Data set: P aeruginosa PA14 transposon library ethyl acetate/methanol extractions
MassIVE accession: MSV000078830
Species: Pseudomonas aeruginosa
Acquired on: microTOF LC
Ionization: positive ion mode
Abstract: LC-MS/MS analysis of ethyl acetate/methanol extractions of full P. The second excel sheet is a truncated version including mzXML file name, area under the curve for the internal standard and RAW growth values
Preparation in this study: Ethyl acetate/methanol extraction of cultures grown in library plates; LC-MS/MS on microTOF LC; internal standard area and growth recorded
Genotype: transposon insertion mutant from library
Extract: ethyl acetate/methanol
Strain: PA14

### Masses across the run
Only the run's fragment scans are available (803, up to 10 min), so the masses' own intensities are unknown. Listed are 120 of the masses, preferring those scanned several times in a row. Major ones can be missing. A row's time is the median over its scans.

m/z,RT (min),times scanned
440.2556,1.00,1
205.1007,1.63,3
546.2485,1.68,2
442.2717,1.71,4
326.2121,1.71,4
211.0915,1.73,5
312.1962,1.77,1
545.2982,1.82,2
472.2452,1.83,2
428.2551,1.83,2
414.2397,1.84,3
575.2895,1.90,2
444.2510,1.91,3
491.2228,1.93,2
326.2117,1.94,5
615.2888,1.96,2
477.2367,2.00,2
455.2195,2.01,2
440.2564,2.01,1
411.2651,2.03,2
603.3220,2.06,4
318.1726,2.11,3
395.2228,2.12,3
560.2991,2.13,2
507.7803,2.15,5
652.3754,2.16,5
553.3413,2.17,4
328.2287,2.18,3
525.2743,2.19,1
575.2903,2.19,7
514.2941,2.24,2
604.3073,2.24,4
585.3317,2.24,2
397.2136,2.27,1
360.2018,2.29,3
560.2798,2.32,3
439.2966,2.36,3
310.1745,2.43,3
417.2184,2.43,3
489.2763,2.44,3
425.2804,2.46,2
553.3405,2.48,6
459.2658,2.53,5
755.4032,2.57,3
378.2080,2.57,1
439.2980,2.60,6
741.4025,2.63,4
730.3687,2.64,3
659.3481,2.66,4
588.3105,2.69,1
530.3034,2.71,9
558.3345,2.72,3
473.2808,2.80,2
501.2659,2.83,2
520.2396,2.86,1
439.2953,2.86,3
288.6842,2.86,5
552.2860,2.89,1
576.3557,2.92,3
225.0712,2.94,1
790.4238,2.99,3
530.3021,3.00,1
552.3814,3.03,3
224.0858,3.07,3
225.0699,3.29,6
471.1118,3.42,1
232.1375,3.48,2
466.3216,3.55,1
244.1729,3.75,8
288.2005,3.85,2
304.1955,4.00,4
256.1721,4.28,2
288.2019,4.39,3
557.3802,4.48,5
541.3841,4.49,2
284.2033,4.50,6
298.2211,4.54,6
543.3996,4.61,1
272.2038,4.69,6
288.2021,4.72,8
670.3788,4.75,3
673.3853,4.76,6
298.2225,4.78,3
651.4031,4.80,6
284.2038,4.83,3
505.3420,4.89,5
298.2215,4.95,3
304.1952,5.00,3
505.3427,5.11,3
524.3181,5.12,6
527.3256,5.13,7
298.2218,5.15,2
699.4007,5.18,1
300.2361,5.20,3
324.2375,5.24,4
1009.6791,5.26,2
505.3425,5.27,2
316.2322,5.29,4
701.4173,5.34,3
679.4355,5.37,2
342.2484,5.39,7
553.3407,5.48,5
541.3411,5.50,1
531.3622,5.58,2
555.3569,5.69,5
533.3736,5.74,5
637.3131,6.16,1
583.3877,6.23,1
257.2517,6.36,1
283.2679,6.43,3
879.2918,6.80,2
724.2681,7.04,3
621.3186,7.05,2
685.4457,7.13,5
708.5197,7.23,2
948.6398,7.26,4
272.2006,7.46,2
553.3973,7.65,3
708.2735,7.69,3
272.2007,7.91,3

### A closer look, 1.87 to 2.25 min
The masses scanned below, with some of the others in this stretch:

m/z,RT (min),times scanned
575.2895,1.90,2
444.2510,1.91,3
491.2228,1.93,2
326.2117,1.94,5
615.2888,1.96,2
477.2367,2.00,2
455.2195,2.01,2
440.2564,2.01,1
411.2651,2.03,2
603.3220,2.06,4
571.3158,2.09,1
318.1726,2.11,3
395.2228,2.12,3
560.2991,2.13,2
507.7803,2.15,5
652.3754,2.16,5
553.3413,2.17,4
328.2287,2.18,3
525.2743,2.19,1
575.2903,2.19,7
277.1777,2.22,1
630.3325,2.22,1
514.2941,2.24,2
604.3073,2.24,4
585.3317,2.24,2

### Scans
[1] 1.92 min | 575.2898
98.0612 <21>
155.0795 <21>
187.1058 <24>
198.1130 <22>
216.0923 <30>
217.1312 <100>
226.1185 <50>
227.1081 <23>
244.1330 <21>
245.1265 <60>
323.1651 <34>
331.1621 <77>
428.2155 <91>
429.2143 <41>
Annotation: [M+H]+ of C27H38N6O8; a weak lead is NC(=O)CCC(NC(=O)C1CCCN1C(=O)C1CCCN1C(=O)C(N)Cc1ccccc1)C(=O)NC(CO)C(=O)O or something close to it. This scan alone may not settle the call. Estimated probability 0.53.
Peak formulas, by exact mass: m/z 98.0612 C5H8NO+; m/z 198.1130 C10H16NO3+; m/z 226.1185 C10H16N3O3+; m/z 244.1330 C15H18NO2+; m/z 429.2143 C22H29N4O5+ loss of C5H10N2O3

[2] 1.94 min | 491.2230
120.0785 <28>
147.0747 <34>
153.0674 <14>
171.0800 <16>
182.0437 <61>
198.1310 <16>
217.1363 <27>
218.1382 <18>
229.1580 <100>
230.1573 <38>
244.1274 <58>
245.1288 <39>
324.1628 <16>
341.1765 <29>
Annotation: Ion C20H35N4O8S+, likely [M+H]+ of C20H34N4O8S; structure open. This scan alone may not settle the call. Estimated probability 0.84.
Peak formulas, by exact mass: m/z 147.0747 C5H11N2O3+; m/z 171.0800 C12H11O+; m/z 182.0437 C8H8NO4+; m/z 198.1310 C11H20NS+; m/z 217.1363 C10H21N2OS+; m/z 218.1382 C10H20NO4+; m/z 229.1580 C16H21O+; m/z 230.1573 C12H24NOS+; m/z 244.1274 C10H18N3O4+; m/z 245.1288 C14H17N2O2+

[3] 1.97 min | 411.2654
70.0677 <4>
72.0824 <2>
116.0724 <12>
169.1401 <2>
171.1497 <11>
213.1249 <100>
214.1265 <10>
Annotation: Likely CC(C)C(N)C(=O)NC(C(=O)N1CCCC1C(=O)N1CCCC1C(=O)O)C(C)C or a close isomer (C20H34N4O5, [M+H]+). Estimated probability 0.76. Class: Polypeptides.
Peak formulas, by exact mass: m/z 116.0724 C5H10NO2+; m/z 171.1497 C9H19N2O+

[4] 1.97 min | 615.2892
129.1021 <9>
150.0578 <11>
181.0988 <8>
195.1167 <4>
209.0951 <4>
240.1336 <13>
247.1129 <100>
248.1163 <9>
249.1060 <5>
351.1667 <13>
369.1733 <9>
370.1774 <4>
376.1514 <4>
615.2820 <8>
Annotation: Ion C26H43N6O9S+, likely [M+H]+ of C26H42N6O9S; structure open. Estimated probability 0.89. Class: Polypeptides. This scan alone may not settle the call.
Peak formulas, by exact mass: m/z 129.1021 C6H13N2O+; m/z 150.0578 C5H12NO2S+; m/z 240.1336 C11H18N3O3+; m/z 615.2820 precursor
Chance of each structure for C26H42N6O9S [M+H]+: CSCCC(NC(=O)C1CCCN1C(=O)C(CCC(=O)O)NC(=O)C(CCCCN)NC(=O)C1CCC(=O)N1)C(=O)O (in silico) 19%; none of these 81%

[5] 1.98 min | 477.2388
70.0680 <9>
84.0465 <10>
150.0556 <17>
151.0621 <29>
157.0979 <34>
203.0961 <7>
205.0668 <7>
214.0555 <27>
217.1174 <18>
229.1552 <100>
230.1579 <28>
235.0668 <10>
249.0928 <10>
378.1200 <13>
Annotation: Ion C20H37N4O7S+, likely [M+H]+ of C20H36N4O7S; structure open. This scan alone may not settle the call. Estimated probability 0.82.
Peak formulas, by exact mass: m/z 150.0556 C8H8NO2+; m/z 151.0621 C6H7N4O+; m/z 157.0979 C7H13N2O2+; m/z 203.0961 C7H15N4OS+; m/z 217.1174 C9H17N2O4+; m/z 229.1552 C11H21N2O3+
Chance of each structure for C20H36N4O7S [M+H]+: CCC(C)C(NC(=O)C1CCCN1C(=O)C(CCS(C)=O)NC(=O)C(N)C(C)O)C(=O)O (in silico) 7%; CC(C)CC(NC(=O)C1CCCN1C(=O)C(CCS(C)=O)NC(=O)C(N)C(C)O)C(=O)O (in silico) 3%; none of these 90%

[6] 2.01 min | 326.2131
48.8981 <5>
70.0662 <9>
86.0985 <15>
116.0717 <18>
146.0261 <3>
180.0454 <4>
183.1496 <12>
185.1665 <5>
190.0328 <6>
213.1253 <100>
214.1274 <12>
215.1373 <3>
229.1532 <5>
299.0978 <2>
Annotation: [M+H]+ of C16H27N3O4; a weak lead is Ile-Pro-Pro, CCC(C)C(N)C(=O)N1CCCC1C(=O)N1CCCC1C(=O)O or something close to it. Estimated probability 0.51. Class: Polypeptides.
Peak formulas, by exact mass: m/z 70.0662 C4H8N+; m/z 116.0717 C5H10NO2+; m/z 183.1496 C10H19N2O+ loss of C6H9NO3; m/z 185.1665 C10H21N2O+ loss of C6H7NO3; m/z 229.1532 C11H21N2O3+ loss of C5H7NO
Chance of each structure for C16H27N3O4 [M+H]+: Ile-Pro-Pro, CCC(C)C(N)C(=O)N1CCCC1C(=O)N1CCCC1C(=O)O 32%; Leu-Pro-Pro, CC(C)CC(N)C(=O)N1CCCC1C(=O)N1CCCC1C(=O)O 26%; none of these 42%

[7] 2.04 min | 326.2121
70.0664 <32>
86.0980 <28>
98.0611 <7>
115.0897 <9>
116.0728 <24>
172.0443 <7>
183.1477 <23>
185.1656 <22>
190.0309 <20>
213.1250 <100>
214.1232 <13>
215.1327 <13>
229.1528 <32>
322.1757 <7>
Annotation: Tentative composition C16H28N3O4+. This scan alone may not settle the call. Estimated probability 0.72.
Peak formulas, by exact mass: m/z 70.0664 C4H8N+; m/z 86.0980 C5H12N+; m/z 98.0611 C5H8NO+; m/z 183.1477 C10H19N2O+ loss of C6H9NO3; m/z 185.1656 C10H21N2O+ loss of C6H7NO3; m/z 214.1232 C14H16NO+; m/z 229.1528 C11H21N2O3+ loss of C5H7NO
Chance of each structure for C16H27N3O4 [M+H]+: Ile-Pro-Pro, CCC(C)C(N)C(=O)N1CCCC1C(=O)N1CCCC1C(=O)O 22%; Leu-Pro-Pro, CC(C)CC(N)C(=O)N1CCCC1C(=O)N1CCCC1C(=O)O 21%; none of these 57%

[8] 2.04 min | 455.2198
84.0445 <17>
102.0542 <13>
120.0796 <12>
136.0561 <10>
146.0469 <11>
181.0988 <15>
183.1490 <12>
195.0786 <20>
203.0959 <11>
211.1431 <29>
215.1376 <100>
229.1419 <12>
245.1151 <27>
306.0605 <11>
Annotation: Ion C20H31N4O8+, likely [M+H]+ of C20H30N4O8; structure open. This scan alone may not settle the call. Estimated probability 0.81.
Peak formulas, by exact mass: m/z 84.0445 C4H6NO+; m/z 102.0542 C4H8NO2+; m/z 120.0796 C8H10N+; m/z 181.0988 C9H13N2O2+; m/z 183.1490 C10H19N2O+; m/z 211.1431 C11H19N2O2+; m/z 215.1376 C10H19N2O3+; m/z 229.1419 C12H21O4+
Chance of each structure for C20H30N4O8 [M+H]+: CC(C)C(NC(=O)C1CCCN1C(=O)C(CCC(=O)O)NC(=O)C1CCC(=O)N1)C(=O)O (in silico) 13%; none of these 87%

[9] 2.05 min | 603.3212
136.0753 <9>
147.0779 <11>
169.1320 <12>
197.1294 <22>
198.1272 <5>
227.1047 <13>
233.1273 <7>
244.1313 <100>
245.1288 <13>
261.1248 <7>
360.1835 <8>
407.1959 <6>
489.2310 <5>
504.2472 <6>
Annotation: Likely CC(C)C(N)C(=O)N1CCCC1C(=O)NC(Cc1ccc(O)cc1)C(=O)N1CCCC1C(=O)NC(CCC(N)=O)C(=O)O or a close isomer (C29H42N6O8, [M+H]+). Estimated probability 0.73. Class: Polypeptides. This scan alone may not settle the call.
Peak formulas, by exact mass: m/z 136.0753 C8H10NO+; m/z 147.0779 C5H11N2O3+; m/z 197.1294 C10H17N2O2+; m/z 198.1272 C14H16N+; m/z 233.1273 C13H17N2O2+; m/z 245.1288 C14H17N2O2+; m/z 489.2310 C24H33N4O7+ loss of C5H10N2O; m/z 504.2472 C24H34N5O7+ loss of C5H9NO

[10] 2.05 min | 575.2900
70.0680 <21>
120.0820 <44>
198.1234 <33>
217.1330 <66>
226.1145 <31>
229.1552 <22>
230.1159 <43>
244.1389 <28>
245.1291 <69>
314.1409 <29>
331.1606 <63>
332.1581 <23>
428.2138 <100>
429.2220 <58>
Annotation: [M+H]+ of C27H38N6O8; a weak lead is NC(=O)CCC(NC(=O)C1CCCN1C(=O)C1CCCN1C(=O)C(N)Cc1ccccc1)C(=O)NC(CO)C(=O)O or something close to it. Estimated probability 0.67. Class: Polypeptides. This scan alone may not settle the call.
Peak formulas, by exact mass: m/z 120.0820 C8H10N+; m/z 198.1234 C9H16N3O2+; m/z 217.1330 C13H17N2O+; m/z 226.1145 C5H16N5O5+; m/z 229.1552 C11H21N2O3+; m/z 244.1389 C9H18N5O3+; m/z 245.1291 C14H17N2O2+

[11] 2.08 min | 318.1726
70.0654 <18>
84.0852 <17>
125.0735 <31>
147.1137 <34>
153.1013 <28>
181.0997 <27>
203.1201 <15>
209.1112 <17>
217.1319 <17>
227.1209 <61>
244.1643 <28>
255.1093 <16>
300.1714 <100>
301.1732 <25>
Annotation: Tentative composition C18H24NO4+. This scan alone may not settle the call. Some main peaks are unassigned, so the spectrum may be mixed.

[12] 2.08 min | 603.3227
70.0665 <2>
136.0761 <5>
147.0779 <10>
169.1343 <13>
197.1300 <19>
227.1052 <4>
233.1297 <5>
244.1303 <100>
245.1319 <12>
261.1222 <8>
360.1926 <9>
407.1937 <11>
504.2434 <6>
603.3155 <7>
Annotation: Likely CC(C)C(N)C(=O)N1CCCC1C(=O)NC(Cc1ccc(O)cc1)C(=O)N1CCCC1C(=O)NC(CCC(N)=O)C(=O)O or a close isomer (C29H42N6O8, [M+H]+). Estimated probability 0.78. Class: Polypeptides.
Peak formulas, by exact mass: m/z 136.0761 C8H10NO+; m/z 147.0779 C5H11N2O3+; m/z 169.1343 C9H17N2O+; m/z 197.1300 C10H17N2O2+; m/z 504.2434 C24H34N5O7+ loss of C5H9NO; m/z 603.3155 precursor

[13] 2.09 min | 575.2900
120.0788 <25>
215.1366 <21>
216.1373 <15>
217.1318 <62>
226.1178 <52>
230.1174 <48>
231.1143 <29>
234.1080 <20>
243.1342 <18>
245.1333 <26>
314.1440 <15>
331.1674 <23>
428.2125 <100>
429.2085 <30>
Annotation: [M+H]+ of C27H38N6O8; a weak lead is NC(=O)CCC(NC(=O)C1CCCN1C(=O)C1CCCN1C(=O)C(N)Cc1ccccc1)C(=O)NC(CO)C(=O)O or something close to it. Estimated probability 0.67. Class: Polypeptides. This scan alone may not settle the call.
Peak formulas, by exact mass: m/z 216.1373 C14H18NO+; m/z 226.1178 C10H16N3O3+; m/z 230.1174 C14H16NO2+; m/z 234.1080 C8H16N3O5+; m/z 314.1440 C12H20N5O5+

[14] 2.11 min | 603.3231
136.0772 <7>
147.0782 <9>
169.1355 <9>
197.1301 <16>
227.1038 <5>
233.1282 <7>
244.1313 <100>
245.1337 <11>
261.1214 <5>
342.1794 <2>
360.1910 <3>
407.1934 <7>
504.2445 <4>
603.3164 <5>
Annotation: Likely CC(C)C(N)C(=O)N1CCCC1C(=O)NC(Cc1ccc(O)cc1)C(=O)N1CCCC1C(=O)NC(CCC(N)=O)C(=O)O or a close isomer (C29H42N6O8, [M+H]+). Estimated probability 0.78. Class: Polypeptides.
Peak formulas, by exact mass: m/z 136.0772 C8H10NO+; m/z 147.0782 C5H11N2O3+; m/z 169.1355 C9H17N2O+; m/z 233.1282 C13H17N2O2+; m/z 504.2445 C24H34N5O7+ loss of C5H9NO; m/z 603.3164 precursor

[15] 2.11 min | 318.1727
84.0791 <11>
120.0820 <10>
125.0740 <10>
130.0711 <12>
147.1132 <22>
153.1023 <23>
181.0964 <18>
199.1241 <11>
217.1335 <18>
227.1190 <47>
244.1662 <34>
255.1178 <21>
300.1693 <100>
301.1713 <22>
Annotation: Tentative composition C18H24NO4+. This scan alone may not settle the call. Some main peaks are unassigned, so the spectrum may be mixed.

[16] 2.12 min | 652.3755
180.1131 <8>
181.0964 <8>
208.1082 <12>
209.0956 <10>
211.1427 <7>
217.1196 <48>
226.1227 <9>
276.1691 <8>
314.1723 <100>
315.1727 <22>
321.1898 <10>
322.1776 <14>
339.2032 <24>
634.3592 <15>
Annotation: Ion C30H50N7O9+, likely [M+H]+ of C30H49N7O9; structure open. Estimated probability 0.90. Class: Polypeptides.
Peak formulas, by exact mass: m/z 180.1131 C9H14N3O+; m/z 181.0964 C9H13N2O2+; m/z 208.1082 C10H14N3O2+; m/z 209.0956 C15H13O+; m/z 226.1227 C15H16NO+; m/z 634.3592 C30H48N7O8+ loss of H2O
Chance of each structure for C30H49N7O9 [M+H]+: CC(C)CC(NC(=O)C1CCCN1C(=O)C(N)CCC(N)=O)C(=O)N1CCCC1C(=O)N1CCCC1C(=O)NC(C(=O)O)C(C)O (in silico) 13%; none of these 87%

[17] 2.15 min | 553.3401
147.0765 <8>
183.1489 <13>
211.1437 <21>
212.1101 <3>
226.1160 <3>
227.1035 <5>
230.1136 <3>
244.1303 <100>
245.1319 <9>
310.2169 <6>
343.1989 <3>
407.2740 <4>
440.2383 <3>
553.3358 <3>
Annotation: [M+H]+ of C26H44N6O7; a weak lead is CC(C)CC(N)C(=O)N1CCCC1C(=O)NC(C(=O)N1CCCC1C(=O)NC(CCC(N)=O)C(=O)O)C(C)C or something close to it. Estimated probability 0.52.
Peak formulas, by exact mass: m/z 147.0765 C5H11N2O3+; m/z 183.1489 C10H19N2O+; m/z 211.1437 C11H19N2O2+; m/z 310.2169 C21H28NO+; m/z 553.3358 precursor

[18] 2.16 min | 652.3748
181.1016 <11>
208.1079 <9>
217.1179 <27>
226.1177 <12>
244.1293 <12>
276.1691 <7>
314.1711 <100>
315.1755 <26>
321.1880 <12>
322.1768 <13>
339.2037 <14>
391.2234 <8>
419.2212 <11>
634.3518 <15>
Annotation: Ion C30H50N7O9+, likely [M+H]+ of C30H49N7O9; structure open. Estimated probability 0.86. Class: Polypeptides.
Peak formulas, by exact mass: m/z 181.1016 C14H13+; m/z 208.1079 C10H14N3O2+; m/z 226.1177 C10H16N3O3+; m/z 391.2234 C21H31N2O5+; m/z 634.3518 C30H48N7O8+ loss of H2O
Chance of each structure for C30H49N7O9 [M+H]+: CC(C)CC(NC(=O)C1CCCN1C(=O)C(N)CCC(N)=O)C(=O)N1CCCC1C(=O)N1CCCC1C(=O)NC(C(=O)O)C(C)O (in silico) 13%; none of these 87%

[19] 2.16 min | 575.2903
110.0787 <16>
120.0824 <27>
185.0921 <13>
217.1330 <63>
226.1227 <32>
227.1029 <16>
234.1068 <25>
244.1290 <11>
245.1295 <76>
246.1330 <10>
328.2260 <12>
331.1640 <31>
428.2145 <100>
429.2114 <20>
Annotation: [M+H]+ of C27H38N6O8; a weak lead is NC(=O)CCC(NC(=O)C1CCCN1C(=O)C1CCCN1C(=O)C(N)Cc1ccccc1)C(=O)NC(CO)C(=O)O or something close to it. Estimated probability 0.62. Class: Polypeptides. This scan alone may not settle the call.
Peak formulas, by exact mass: m/z 120.0824 C8H10N+; m/z 185.0921 C8H13N2O3+; m/z 217.1330 C13H17N2O+; m/z 226.1227 C15H16NO+; m/z 234.1068 C8H16N3O5+; m/z 244.1290 C10H18N3O4+; m/z 245.1295 C14H17N2O2+

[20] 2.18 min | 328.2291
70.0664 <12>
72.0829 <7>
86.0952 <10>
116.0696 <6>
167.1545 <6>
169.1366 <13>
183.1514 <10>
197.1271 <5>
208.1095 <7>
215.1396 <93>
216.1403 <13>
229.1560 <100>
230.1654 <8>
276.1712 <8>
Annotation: Tentative composition C21H30NO2+. This spectrum alone may not be enough to confirm it. Estimated probability 0.57.
Peak formulas, by exact mass: m/z 70.0664 C4H8N+; m/z 86.0952 C5H12N+; m/z 116.0696 C5H10NO2+; m/z 229.1560 C16H21O+ loss of C5H9NO
Chance of each structure for C21H29NO2 [M+H]+: 1-hydroxy-3-methyl-2-[(E)-undec-2-enyl]quinolin-4-one, CCCCCCCCC=CCc1c(C)c(=O)c2ccccc2n1O 6%; CCCCCCC=CCCCCc1cc(O)c2ccccc2[n+]1[O-] (in silico) 6%; none of these 88%

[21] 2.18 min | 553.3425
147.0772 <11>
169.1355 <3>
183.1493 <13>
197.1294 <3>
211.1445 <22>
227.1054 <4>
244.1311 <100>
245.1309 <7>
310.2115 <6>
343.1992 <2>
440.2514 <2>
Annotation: [M+H]+ of C26H44N6O7; a weak lead is CC(C)CC(N)C(=O)N1CCCC1C(=O)NC(C(=O)N1CCCC1C(=O)NC(CCC(N)=O)C(=O)O)C(C)C or something close to it. Estimated probability 0.54.
Peak formulas, by exact mass: m/z 147.0772 C5H11N2O3+; m/z 183.1493 C10H19N2O+; m/z 211.1445 C11H19N2O2+

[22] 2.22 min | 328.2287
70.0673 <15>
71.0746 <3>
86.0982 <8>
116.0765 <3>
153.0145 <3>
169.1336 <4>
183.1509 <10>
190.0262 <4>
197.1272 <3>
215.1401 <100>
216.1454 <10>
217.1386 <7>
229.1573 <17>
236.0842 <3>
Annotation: Tentative composition C21H30NO2+. This spectrum alone may not be enough to confirm it. Some main peaks are unassigned, so the spectrum may be mixed.

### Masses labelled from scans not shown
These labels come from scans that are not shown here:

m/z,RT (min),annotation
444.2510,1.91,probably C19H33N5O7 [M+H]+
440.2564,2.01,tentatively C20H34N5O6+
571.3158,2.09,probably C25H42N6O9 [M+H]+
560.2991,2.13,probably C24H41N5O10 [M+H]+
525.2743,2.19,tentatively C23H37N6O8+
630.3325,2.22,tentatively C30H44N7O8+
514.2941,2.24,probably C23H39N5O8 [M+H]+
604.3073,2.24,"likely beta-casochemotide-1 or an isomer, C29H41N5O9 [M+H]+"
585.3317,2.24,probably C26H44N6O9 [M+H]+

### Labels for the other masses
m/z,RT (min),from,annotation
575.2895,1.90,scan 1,"tentatively NC(=O)CCC(NC(=O)C1CCCN1C(=O)C1CCCN1C(=O)C(N)Cc1ccccc1)C(=O)NC(CO)C(=O)O or an isomer, C27H38N6O8 [M+H]+"
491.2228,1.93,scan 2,probably C20H34N4O8S [M+H]+
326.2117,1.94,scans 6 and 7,"tentatively Ile-Pro-Pro or an isomer, C16H27N3O4 [M+H]+"
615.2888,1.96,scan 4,probably C26H42N6O9S [M+H]+
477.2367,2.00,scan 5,probably C20H36N4O7S [M+H]+
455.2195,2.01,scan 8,probably C20H30N4O8 [M+H]+
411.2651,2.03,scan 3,"likely CC(C)C(N)C(=O)NC(C(=O)N1CCCC1C(=O)N1CCCC1C(=O)O)C(C)C or an isomer, C20H34N4O5 [M+H]+"
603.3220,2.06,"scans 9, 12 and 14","likely CC(C)C(N)C(=O)N1CCCC1C(=O)NC(Cc1ccc(O)cc1)C(=O)N1CCCC1C(=O)NC(CCC(N)=O)C(=O)O or an isomer, C29H42N6O8 [M+H]+"
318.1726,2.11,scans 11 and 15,tentatively C18H24NO4+ (the spectrum may be mixed)
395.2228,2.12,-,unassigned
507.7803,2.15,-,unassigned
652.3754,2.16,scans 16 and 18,probably C30H49N7O9 [M+H]+
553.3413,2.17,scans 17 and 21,"tentatively CC(C)CC(N)C(=O)N1CCCC1C(=O)NC(C(=O)N1CCCC1C(=O)NC(CCC(N)=O)C(=O)O)C(C)C or an isomer, C26H44N6O7 [M+H]+"
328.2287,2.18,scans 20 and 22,tentatively C21H30NO2+
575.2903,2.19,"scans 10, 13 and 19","tentatively NC(=O)CCC(NC(=O)C1CCCN1C(=O)C1CCCN1C(=O)C(N)Cc1ccccc1)C(=O)NC(CO)C(=O)O or an isomer, C27H38N6O8 [M+H]+"
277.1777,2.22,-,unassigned